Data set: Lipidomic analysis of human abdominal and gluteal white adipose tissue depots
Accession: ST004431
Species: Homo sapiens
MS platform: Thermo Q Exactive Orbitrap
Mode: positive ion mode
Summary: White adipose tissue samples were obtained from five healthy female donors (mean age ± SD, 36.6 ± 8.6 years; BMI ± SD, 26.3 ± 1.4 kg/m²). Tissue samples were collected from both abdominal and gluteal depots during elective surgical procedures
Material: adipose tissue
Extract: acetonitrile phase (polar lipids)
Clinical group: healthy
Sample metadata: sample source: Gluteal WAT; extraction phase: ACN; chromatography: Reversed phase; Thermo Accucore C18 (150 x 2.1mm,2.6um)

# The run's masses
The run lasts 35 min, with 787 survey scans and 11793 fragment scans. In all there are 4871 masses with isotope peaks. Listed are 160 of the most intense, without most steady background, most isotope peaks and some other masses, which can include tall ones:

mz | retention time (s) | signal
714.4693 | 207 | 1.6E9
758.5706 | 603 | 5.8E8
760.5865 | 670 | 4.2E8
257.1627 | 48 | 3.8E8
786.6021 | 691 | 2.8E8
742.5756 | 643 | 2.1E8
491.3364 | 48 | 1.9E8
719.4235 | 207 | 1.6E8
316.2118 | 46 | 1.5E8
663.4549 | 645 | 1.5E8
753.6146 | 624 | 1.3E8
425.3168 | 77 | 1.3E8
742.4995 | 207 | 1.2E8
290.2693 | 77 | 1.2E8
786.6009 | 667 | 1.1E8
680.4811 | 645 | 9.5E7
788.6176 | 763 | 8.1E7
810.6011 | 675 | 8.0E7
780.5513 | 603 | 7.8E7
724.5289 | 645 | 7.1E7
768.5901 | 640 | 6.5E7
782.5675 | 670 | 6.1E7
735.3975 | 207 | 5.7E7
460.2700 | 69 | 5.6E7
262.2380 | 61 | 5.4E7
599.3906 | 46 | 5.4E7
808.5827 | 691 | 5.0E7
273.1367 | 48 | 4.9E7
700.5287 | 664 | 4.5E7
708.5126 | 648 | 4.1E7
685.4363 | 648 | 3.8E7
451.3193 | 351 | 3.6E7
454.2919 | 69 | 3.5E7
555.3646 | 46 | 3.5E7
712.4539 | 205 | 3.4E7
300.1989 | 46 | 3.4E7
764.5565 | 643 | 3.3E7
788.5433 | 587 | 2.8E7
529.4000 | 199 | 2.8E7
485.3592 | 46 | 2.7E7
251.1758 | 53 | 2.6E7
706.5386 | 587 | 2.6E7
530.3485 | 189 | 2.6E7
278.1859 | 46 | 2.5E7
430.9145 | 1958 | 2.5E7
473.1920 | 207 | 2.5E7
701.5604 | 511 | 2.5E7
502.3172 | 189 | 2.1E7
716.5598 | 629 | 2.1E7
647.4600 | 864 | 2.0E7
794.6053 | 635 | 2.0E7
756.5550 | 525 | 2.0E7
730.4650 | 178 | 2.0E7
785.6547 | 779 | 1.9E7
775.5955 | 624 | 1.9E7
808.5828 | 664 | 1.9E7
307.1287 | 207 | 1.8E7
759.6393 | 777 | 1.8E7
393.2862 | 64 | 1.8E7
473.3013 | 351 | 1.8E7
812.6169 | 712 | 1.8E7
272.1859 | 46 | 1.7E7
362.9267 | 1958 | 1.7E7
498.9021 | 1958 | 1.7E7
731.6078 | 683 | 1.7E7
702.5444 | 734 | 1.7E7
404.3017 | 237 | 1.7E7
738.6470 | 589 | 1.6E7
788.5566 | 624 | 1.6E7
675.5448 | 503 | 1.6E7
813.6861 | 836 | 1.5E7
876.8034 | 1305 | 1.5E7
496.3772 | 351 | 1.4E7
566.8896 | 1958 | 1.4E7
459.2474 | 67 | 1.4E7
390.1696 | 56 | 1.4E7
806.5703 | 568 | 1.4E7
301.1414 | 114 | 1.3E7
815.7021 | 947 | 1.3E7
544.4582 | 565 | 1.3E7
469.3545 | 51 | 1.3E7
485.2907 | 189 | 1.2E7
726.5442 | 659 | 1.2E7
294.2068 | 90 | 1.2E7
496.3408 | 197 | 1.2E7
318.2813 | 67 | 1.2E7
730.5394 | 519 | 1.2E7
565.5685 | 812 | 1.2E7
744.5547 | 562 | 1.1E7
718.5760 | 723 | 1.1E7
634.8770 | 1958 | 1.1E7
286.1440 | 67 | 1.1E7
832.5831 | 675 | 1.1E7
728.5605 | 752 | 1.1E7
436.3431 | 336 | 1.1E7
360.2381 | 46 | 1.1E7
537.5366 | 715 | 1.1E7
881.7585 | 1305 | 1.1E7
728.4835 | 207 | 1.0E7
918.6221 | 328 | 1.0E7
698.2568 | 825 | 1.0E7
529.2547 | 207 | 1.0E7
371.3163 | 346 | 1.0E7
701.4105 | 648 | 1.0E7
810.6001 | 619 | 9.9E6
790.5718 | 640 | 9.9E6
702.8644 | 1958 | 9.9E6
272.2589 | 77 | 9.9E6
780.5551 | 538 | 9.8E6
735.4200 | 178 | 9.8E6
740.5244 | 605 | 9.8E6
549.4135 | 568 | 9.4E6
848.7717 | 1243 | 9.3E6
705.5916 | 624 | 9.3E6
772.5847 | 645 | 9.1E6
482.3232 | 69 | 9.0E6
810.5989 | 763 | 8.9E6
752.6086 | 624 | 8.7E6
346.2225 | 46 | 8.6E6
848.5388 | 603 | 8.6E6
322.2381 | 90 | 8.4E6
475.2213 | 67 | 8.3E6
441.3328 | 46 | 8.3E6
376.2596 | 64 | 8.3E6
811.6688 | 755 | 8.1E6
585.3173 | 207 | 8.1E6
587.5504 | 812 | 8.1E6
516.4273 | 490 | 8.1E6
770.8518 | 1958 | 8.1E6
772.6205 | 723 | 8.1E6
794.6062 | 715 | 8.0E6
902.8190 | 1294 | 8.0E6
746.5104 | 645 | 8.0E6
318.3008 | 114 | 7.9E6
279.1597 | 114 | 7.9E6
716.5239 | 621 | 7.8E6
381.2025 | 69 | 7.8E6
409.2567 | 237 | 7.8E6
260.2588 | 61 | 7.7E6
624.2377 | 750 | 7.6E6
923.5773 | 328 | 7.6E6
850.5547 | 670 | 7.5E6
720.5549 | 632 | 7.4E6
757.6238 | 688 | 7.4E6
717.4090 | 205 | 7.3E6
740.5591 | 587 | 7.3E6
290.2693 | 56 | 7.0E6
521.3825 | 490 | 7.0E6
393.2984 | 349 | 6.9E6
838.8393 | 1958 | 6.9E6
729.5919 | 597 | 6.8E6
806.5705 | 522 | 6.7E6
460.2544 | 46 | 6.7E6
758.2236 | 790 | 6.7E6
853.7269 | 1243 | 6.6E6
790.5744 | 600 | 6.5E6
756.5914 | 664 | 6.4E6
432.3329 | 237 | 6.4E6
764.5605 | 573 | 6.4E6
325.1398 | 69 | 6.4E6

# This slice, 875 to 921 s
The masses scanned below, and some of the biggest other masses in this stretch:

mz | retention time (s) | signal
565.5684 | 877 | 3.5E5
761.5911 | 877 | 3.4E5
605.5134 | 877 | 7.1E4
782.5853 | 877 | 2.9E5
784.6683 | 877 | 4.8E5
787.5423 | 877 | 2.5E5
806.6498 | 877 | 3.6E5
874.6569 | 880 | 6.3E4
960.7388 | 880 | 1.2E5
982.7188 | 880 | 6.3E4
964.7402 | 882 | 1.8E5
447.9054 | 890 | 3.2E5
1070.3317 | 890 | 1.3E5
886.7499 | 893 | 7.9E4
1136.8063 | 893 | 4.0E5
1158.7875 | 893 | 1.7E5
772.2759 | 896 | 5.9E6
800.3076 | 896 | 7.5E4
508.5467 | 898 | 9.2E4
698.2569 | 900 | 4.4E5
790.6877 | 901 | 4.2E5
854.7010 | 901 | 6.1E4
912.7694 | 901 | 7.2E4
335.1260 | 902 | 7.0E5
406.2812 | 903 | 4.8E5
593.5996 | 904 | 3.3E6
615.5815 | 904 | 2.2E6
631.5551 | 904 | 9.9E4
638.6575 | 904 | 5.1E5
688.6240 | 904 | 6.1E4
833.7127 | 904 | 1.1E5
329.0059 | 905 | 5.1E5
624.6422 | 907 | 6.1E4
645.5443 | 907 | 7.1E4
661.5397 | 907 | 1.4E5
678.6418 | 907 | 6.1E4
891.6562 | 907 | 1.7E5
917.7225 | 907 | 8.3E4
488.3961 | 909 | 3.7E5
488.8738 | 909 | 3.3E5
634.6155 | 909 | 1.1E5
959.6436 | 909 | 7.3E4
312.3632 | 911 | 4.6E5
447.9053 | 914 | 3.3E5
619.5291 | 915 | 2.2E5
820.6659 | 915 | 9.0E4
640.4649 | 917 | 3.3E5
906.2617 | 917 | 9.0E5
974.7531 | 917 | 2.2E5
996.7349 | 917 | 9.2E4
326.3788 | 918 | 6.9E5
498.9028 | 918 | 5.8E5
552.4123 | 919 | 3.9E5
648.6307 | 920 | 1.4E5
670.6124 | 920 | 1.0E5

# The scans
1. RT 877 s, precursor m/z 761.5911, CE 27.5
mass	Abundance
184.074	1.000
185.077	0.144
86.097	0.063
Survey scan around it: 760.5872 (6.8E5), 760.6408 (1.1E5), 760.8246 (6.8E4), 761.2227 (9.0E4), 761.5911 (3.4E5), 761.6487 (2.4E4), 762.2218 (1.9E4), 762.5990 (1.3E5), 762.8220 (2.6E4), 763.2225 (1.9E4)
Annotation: Probably PC 34:1, C42H82NO8P, as [M+H]+. The selected precursor is its M+1 isotope peak.

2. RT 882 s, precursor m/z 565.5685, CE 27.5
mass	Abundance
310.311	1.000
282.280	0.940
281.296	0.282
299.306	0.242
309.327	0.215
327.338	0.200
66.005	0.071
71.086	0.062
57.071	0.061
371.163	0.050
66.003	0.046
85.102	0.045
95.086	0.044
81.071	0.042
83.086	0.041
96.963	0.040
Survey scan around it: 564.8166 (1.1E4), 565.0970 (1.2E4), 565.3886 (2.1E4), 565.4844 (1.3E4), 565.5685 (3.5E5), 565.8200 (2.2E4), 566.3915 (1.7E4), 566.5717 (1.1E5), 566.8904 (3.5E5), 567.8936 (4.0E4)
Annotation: [M+H]+ of C36H72N2O2; probably N-[2-(hexadecanoylamino)ethyl]octadecanamide, CCCCCCCCCCCCCCCCCC(=O)NCCNC(=O)CCCCCCCCCCCCCCC or a near isomer.
Peak assignments:
57.071 C4H9+
71.086 C5H11+
81.071 C6H9+
83.086 C6H11+
85.102 C6H13+
95.086 C7H11+
281.296 C18H37N2+
282.280 C18H36NO+
299.306 C18H39N2O+
309.327 C20H41N2+
310.311 C20H40NO+
327.338 C20H43N2O+

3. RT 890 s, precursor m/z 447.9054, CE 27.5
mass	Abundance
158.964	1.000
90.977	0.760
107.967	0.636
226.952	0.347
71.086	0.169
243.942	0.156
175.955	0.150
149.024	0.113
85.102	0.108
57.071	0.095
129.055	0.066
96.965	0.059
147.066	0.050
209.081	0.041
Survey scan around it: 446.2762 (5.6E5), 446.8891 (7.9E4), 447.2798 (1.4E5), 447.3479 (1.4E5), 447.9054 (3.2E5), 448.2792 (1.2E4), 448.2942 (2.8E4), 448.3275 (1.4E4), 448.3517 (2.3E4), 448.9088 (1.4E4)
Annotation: Likely inorganic or metal-containing ion.

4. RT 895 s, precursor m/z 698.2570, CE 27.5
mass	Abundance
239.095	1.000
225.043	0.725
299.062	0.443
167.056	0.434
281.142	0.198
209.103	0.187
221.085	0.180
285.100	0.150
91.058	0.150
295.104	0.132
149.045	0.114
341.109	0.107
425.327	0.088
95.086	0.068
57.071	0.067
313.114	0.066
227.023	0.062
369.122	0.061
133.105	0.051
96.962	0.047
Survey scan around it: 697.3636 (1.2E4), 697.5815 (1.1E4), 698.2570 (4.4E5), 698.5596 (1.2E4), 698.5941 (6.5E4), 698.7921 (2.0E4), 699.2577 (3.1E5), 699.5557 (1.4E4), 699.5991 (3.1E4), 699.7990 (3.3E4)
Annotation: Likely siloxane background ion.

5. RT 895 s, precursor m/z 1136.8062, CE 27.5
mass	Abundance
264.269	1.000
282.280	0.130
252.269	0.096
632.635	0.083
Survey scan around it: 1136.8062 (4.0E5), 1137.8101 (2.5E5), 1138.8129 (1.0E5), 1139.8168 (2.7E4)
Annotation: Ion C60H114NO18+, likely [M+H]+ of C60H113NO18; structure open. Likely class: Sphingolipids.
Peak assignments:
252.269 C17H34N+
264.269 C18H34N+
282.280 C18H36NO+
632.635 C42H82NO2+
Ranked candidates for C60H113NO18 [M+H]+:
CCCCCCCCCCCCCC=CC(O)C(COC1OC(CO)C(OC2OC(CO)C(OC3OC(CO)C(O)C(O)C3O)C(O)C2O)C(O)C1O)NC(=O)CCCCCCCCCCCCCCCCCCCCCCC (22%)
CCCCCCCCCCCCCC=CC(O)C(COC1OC(CO)C(O)C(OC2OC(CO)C(O)C(O)C2O)C1OC1OC(CO)C(O)C(O)C1O)NC(=O)CCCCCCCCCCCCCCCCCCCCCCC (11%)
CCCCCCCCCCCCCC=CC(O)C(COC1OC(COC2OC(CO)C(OC3OC(CO)C(O)C(O)C3O)C(O)C2O)C(O)C(O)C1O)NC(=O)CCCCCCCCCCCCCCCCCCCCCCC (9%)
iGb3Cer d18:1/24:0, CCCCCCCCCCCCCC=CC(O)C(COC1OC(CO)C(OC2OC(CO)C(O)C(OC3OC(CO)C(O)C(O)C3O)C2O)C(O)C1O)NC(=O)CCCCCCCCCCCCCCCCCCCCCCC (8%)
none of these (50%)

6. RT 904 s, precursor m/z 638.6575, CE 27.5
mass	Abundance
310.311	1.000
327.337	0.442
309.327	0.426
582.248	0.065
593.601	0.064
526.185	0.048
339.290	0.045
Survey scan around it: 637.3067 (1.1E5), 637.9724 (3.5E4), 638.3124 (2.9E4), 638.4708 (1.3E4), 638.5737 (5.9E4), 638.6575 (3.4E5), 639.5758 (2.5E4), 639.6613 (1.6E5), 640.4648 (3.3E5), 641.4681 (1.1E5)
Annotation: Candidate ion formulas, none certain: C40H84N3O2+ 0.50. If C40H84N3O2+: assigned ions: 593.601 C38H77N2O2+, 327.337 C20H43N2O+, 310.311 C20H40NO+, 309.327 C20H41N2+.

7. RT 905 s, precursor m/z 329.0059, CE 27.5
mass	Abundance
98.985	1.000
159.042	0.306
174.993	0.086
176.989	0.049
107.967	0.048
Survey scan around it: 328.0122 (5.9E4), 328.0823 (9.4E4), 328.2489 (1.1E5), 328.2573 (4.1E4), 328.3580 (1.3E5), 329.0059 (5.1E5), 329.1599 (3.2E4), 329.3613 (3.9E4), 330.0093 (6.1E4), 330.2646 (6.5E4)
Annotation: Tentative composition C9H19Cl3O4P+. The selected precursor is its M+2 isotope peak.

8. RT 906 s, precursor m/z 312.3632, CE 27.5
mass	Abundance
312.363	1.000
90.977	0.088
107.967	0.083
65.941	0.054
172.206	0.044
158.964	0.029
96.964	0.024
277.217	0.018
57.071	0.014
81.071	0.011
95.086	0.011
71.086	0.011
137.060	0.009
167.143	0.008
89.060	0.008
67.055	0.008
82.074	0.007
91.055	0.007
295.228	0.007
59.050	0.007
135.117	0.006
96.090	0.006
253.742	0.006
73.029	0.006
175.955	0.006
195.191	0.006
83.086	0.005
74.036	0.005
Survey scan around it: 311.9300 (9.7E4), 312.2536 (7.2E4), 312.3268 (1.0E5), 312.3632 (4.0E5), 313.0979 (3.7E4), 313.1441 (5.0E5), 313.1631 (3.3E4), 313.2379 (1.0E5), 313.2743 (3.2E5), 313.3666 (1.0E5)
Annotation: Tentative composition C21H46N+. The call may need more than this one scan.

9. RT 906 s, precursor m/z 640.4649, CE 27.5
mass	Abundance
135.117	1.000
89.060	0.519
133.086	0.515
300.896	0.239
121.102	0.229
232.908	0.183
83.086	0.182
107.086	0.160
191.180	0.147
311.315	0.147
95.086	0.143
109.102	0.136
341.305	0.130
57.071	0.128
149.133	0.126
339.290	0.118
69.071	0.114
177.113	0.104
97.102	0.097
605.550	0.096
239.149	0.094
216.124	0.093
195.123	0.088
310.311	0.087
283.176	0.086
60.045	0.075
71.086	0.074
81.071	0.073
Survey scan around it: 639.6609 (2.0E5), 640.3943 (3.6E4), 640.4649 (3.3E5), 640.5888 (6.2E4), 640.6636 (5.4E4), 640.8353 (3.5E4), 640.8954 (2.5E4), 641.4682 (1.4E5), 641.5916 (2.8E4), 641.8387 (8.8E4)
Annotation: Tentative composition C32H66NO11+. The call may need more than this one scan.
Peak assignments:
57.071 C4H9+
69.071 C5H9+
71.086 C5H11+
81.071 C6H9+
83.086 C6H11+
89.060 C4H9O2+
95.086 C7H11+
97.102 C7H13+
107.086 C8H11+
109.102 C8H13+
121.102 C9H13+
133.086 C6H13O3+
135.117 C10H15+
149.133 C11H17+
177.113 C8H17O4+
191.180 C14H23+
195.123 C8H19O5+
216.124 C10H18NO4+
239.149 C10H23O6+
283.176 C12H27O7+
310.311 C20H40NO+
339.290 C21H39O3+
341.305 C21H41O3+

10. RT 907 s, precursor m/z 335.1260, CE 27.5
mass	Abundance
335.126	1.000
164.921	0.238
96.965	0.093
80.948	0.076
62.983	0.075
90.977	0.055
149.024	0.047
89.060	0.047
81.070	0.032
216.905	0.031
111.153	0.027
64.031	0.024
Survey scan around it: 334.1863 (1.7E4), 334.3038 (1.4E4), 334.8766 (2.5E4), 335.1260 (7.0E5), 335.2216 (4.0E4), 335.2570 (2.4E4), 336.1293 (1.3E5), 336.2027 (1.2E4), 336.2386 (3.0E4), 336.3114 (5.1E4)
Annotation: The ion is C19H20NaO4+. Another ion of the same compound would help confirm this.

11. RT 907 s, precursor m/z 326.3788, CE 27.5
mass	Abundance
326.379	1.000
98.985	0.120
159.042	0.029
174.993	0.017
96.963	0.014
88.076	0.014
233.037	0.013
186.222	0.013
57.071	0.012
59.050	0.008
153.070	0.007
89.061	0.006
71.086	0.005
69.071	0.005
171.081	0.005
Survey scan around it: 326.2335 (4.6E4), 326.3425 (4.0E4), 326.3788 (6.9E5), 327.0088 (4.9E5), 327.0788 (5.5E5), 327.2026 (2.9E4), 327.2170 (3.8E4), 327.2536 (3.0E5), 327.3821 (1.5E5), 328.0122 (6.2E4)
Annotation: Tentative composition C22H48N+.

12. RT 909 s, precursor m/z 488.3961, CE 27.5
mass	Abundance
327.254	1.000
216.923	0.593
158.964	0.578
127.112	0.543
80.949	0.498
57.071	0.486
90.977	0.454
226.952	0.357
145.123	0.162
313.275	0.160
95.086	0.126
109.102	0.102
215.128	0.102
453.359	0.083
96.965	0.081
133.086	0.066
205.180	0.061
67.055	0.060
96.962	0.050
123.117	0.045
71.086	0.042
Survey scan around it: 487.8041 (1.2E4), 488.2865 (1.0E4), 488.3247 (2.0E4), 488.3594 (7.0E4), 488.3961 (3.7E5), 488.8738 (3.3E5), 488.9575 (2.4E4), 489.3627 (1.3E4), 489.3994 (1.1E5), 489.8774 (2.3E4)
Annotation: Tentative composition C27H54NO6+. The spectrum may be mixed.
Peak assignments:
57.071 C4H9+
67.055 C5H7+
71.086 C5H11+
95.086 C7H11+
109.102 C8H13+
123.117 C9H15+
127.112 C8H15O+
145.123 C8H17O2+
205.180 C11H25O3+
215.128 C11H19O4+
313.275 C19H37O3+
327.254 C19H35O4+
453.359 C27H49O5+

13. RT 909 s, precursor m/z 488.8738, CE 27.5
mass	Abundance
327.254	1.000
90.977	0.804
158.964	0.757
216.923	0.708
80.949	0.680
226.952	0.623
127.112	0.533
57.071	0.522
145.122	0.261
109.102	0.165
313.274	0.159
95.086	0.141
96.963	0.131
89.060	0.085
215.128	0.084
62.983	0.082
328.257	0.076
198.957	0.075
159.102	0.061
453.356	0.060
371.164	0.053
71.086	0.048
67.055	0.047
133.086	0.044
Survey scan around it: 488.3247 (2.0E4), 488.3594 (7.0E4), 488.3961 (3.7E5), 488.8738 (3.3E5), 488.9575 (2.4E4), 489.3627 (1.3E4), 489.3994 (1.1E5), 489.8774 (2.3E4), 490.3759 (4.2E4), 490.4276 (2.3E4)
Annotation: Likely salt cluster ion: C6O6ClF9Na5+. The spectrum may be mixed.

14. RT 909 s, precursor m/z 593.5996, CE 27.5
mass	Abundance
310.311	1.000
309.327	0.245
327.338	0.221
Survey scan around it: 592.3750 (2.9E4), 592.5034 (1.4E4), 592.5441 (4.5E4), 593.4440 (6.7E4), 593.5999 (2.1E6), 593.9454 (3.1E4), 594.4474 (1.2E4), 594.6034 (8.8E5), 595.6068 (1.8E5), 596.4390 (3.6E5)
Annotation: [M+H]+ of C38H76N2O2; probably CCCCCCCCCCCCCCCCCC(=O)NCCNC(=O)CCCCCCCCCCCCCCCCC or a near isomer. Likely class: Fatty Acyls.
Peak assignments:
309.327 C20H41N2+
310.311 C20H40NO+
327.338 C20H43N2O+

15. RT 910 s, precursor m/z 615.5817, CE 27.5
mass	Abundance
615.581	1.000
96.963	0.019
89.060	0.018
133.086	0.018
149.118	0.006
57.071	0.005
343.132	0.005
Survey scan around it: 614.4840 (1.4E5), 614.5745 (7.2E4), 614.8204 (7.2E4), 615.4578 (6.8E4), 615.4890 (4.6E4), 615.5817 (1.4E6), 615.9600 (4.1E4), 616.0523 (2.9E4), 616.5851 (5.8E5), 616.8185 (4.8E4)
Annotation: Comes out with scan 14, and the two masses fit one molecule, C38H76N2O2, as [M+H]+ there and [M+Na]+ here. That would make the ion C38H76N2NaO2+.
Peak assignments:
57.071 C4H9+
615.581 precursor

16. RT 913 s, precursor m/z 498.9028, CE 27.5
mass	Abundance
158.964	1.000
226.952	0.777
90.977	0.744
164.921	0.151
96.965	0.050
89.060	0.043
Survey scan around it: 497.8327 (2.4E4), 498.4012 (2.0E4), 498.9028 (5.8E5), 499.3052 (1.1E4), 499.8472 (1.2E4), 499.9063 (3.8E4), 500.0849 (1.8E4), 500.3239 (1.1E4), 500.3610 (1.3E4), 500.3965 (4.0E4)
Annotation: Likely salt cluster ion.

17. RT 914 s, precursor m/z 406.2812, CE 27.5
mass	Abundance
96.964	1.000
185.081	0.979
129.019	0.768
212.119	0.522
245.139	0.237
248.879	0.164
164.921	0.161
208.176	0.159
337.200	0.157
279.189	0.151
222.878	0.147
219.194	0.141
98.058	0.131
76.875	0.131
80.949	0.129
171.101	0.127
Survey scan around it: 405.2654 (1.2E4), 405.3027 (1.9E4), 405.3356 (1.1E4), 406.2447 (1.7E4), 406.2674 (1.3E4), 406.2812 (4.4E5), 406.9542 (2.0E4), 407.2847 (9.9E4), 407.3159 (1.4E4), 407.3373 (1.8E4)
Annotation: Ion C20H40NO7+, likely [M+NH4]+ of C20H36O7; structure open.

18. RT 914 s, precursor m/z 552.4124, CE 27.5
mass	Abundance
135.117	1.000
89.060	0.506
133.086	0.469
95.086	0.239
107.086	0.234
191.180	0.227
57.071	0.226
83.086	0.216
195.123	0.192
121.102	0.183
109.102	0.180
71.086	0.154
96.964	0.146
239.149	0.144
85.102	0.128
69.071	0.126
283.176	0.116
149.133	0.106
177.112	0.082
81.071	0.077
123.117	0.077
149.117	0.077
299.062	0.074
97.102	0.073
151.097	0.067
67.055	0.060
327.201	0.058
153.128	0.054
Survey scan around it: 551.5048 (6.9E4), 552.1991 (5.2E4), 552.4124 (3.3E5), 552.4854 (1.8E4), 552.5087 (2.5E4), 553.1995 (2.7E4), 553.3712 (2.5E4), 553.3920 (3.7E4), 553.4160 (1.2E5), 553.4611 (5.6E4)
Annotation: Tentative composition C28H58NO9+.
Peak assignments:
57.071 C4H9+
67.055 C5H7+
69.071 C5H9+
71.086 C5H11+
81.071 C6H9+
83.086 C6H11+
85.102 C6H13+
89.060 C4H9O2+
95.086 C7H11+
97.102 C7H13+
107.086 C8H11+
109.102 C8H13+
121.102 C9H13+
123.117 C9H15+
133.086 C6H13O3+
135.117 C10H15+
149.117 C7H17O3+
149.133 C11H17+
151.097 C6H15O4+
153.128 C10H17O+
177.112 C8H17O4+
191.180 C14H23+
195.123 C8H19O5+
239.149 C10H23O6+
283.176 C12H27O7+

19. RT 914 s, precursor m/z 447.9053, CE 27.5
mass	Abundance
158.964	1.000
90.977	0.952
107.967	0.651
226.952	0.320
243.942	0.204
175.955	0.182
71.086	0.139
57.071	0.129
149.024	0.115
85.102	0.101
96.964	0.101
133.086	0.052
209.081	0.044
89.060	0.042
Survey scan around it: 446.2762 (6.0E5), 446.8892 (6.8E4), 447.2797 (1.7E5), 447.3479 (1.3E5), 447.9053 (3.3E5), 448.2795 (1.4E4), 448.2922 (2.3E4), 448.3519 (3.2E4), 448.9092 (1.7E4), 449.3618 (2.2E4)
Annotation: Likely inorganic or metal-containing ion.

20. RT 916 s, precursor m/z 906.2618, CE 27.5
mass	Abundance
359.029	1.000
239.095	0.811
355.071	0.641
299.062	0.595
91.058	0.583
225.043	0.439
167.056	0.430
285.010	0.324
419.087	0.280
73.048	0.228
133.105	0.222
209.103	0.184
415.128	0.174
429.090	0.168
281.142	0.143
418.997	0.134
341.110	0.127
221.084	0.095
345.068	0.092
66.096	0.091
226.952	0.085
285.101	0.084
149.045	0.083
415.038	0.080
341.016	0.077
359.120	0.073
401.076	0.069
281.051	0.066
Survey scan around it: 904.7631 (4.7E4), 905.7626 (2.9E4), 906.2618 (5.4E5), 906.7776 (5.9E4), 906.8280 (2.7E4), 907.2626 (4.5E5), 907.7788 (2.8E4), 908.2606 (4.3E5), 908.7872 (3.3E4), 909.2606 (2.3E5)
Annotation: Likely siloxane background ion.

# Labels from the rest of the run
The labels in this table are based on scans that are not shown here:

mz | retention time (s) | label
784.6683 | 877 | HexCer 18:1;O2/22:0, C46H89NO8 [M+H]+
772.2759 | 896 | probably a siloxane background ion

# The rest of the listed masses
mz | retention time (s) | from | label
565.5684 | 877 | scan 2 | likely N-[2-(hexadecanoylamino)ethyl]octadecanamide or an isomer, C36H72N2O2 [M+H]+, usually a lab contaminant
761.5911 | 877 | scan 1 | perhaps an isotope peak of C42H83NO8P+
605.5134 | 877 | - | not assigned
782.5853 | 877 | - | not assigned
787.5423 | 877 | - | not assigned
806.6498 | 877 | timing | probably [M+Na]+ of the molecule that gives 784.6683 (HexCer 18:1;O2/22:0)
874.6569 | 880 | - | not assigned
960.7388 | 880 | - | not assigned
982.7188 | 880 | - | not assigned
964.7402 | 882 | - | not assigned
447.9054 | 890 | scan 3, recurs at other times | probably an inorganic or metal-containing ion (perhaps background, or a peak's tail)
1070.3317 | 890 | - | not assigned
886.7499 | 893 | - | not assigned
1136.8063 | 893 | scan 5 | probably C60H113NO18 [M+H]+
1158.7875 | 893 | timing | probably [M+Na]+ of the molecule that gives 1136.8063 (C60H113NO18)
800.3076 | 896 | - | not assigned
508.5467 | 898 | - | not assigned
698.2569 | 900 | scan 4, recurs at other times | probably a siloxane background ion (perhaps background, or a peak's tail)
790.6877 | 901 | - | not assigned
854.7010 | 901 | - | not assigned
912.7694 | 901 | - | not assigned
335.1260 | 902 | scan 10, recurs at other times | probably C19H20NaO4+ (perhaps background, or a peak's tail)
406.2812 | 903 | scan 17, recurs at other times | probably C20H36O7 [M+NH4]+ (perhaps background, or a peak's tail)
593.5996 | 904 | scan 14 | likely CCCCCCCCCCCCCCCCCC(=O)NCCNC(=O)CCCCCCCCCCCCCCCCC or an isomer, C38H76N2O2 [M+H]+, usually a lab contaminant
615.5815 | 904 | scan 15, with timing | probably [M+Na]+ of the molecule that gives 593.5996 (C38H76N2O2), usually a lab contaminant
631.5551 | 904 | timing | probably [M+K]+ of the molecule that gives 593.5996 (C38H76N2O2), usually a lab contaminant
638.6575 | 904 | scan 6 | not assigned
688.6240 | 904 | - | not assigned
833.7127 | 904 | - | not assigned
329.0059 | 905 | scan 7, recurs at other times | perhaps an isotope peak of C9H19Cl3O4P+ (perhaps background, or a peak's tail)
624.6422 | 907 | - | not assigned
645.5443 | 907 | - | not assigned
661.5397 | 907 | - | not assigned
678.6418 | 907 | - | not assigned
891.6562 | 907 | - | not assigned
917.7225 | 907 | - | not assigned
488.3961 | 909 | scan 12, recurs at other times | tentatively C27H54NO6+ (the spectrum may be mixed) (perhaps background, or a peak's tail)
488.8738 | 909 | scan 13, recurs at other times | probably a salt cluster ion (perhaps background, or a peak's tail)
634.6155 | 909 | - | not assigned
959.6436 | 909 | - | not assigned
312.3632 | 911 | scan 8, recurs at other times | tentatively C21H46N+ (perhaps background, or a peak's tail)
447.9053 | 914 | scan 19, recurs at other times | probably an inorganic or metal-containing ion (perhaps background, or a peak's tail)
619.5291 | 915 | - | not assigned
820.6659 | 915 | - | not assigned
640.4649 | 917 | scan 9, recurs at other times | tentatively C32H66NO11+ (perhaps background, or a peak's tail)
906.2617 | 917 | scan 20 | probably a siloxane background ion
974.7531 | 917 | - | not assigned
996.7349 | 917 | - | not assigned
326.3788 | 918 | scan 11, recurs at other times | tentatively C22H48N+ (perhaps background, or a peak's tail)
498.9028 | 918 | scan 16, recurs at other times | probably a salt cluster ion (perhaps background, or a peak's tail)
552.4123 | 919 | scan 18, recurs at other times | tentatively C28H58NO9+ (perhaps background, or a peak's tail)
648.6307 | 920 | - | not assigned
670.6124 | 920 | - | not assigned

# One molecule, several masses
- At 877 s, 2 masses probably come from one molecule, HexCer 18:1;O2/22:0 (C46H89NO8): 784.6683 [M+H]+ and 806.6498 [M+Na]+.
- At 893 s, 2 masses probably come from one molecule, C60H113NO18: 1136.8063 [M+H]+ and 1158.7875 [M+Na]+.
- At 904 s, 3 masses probably come from one molecule, likely CCCCCCCCCCCCCCCCCC(=O)NCCNC(=O)CCCCCCCCCCCCCCCCC or an isomer (C38H76N2O2), usually a lab contaminant: 593.5996 [M+H]+, 615.5815 [M+Na]+ and 631.5551 [M+K]+.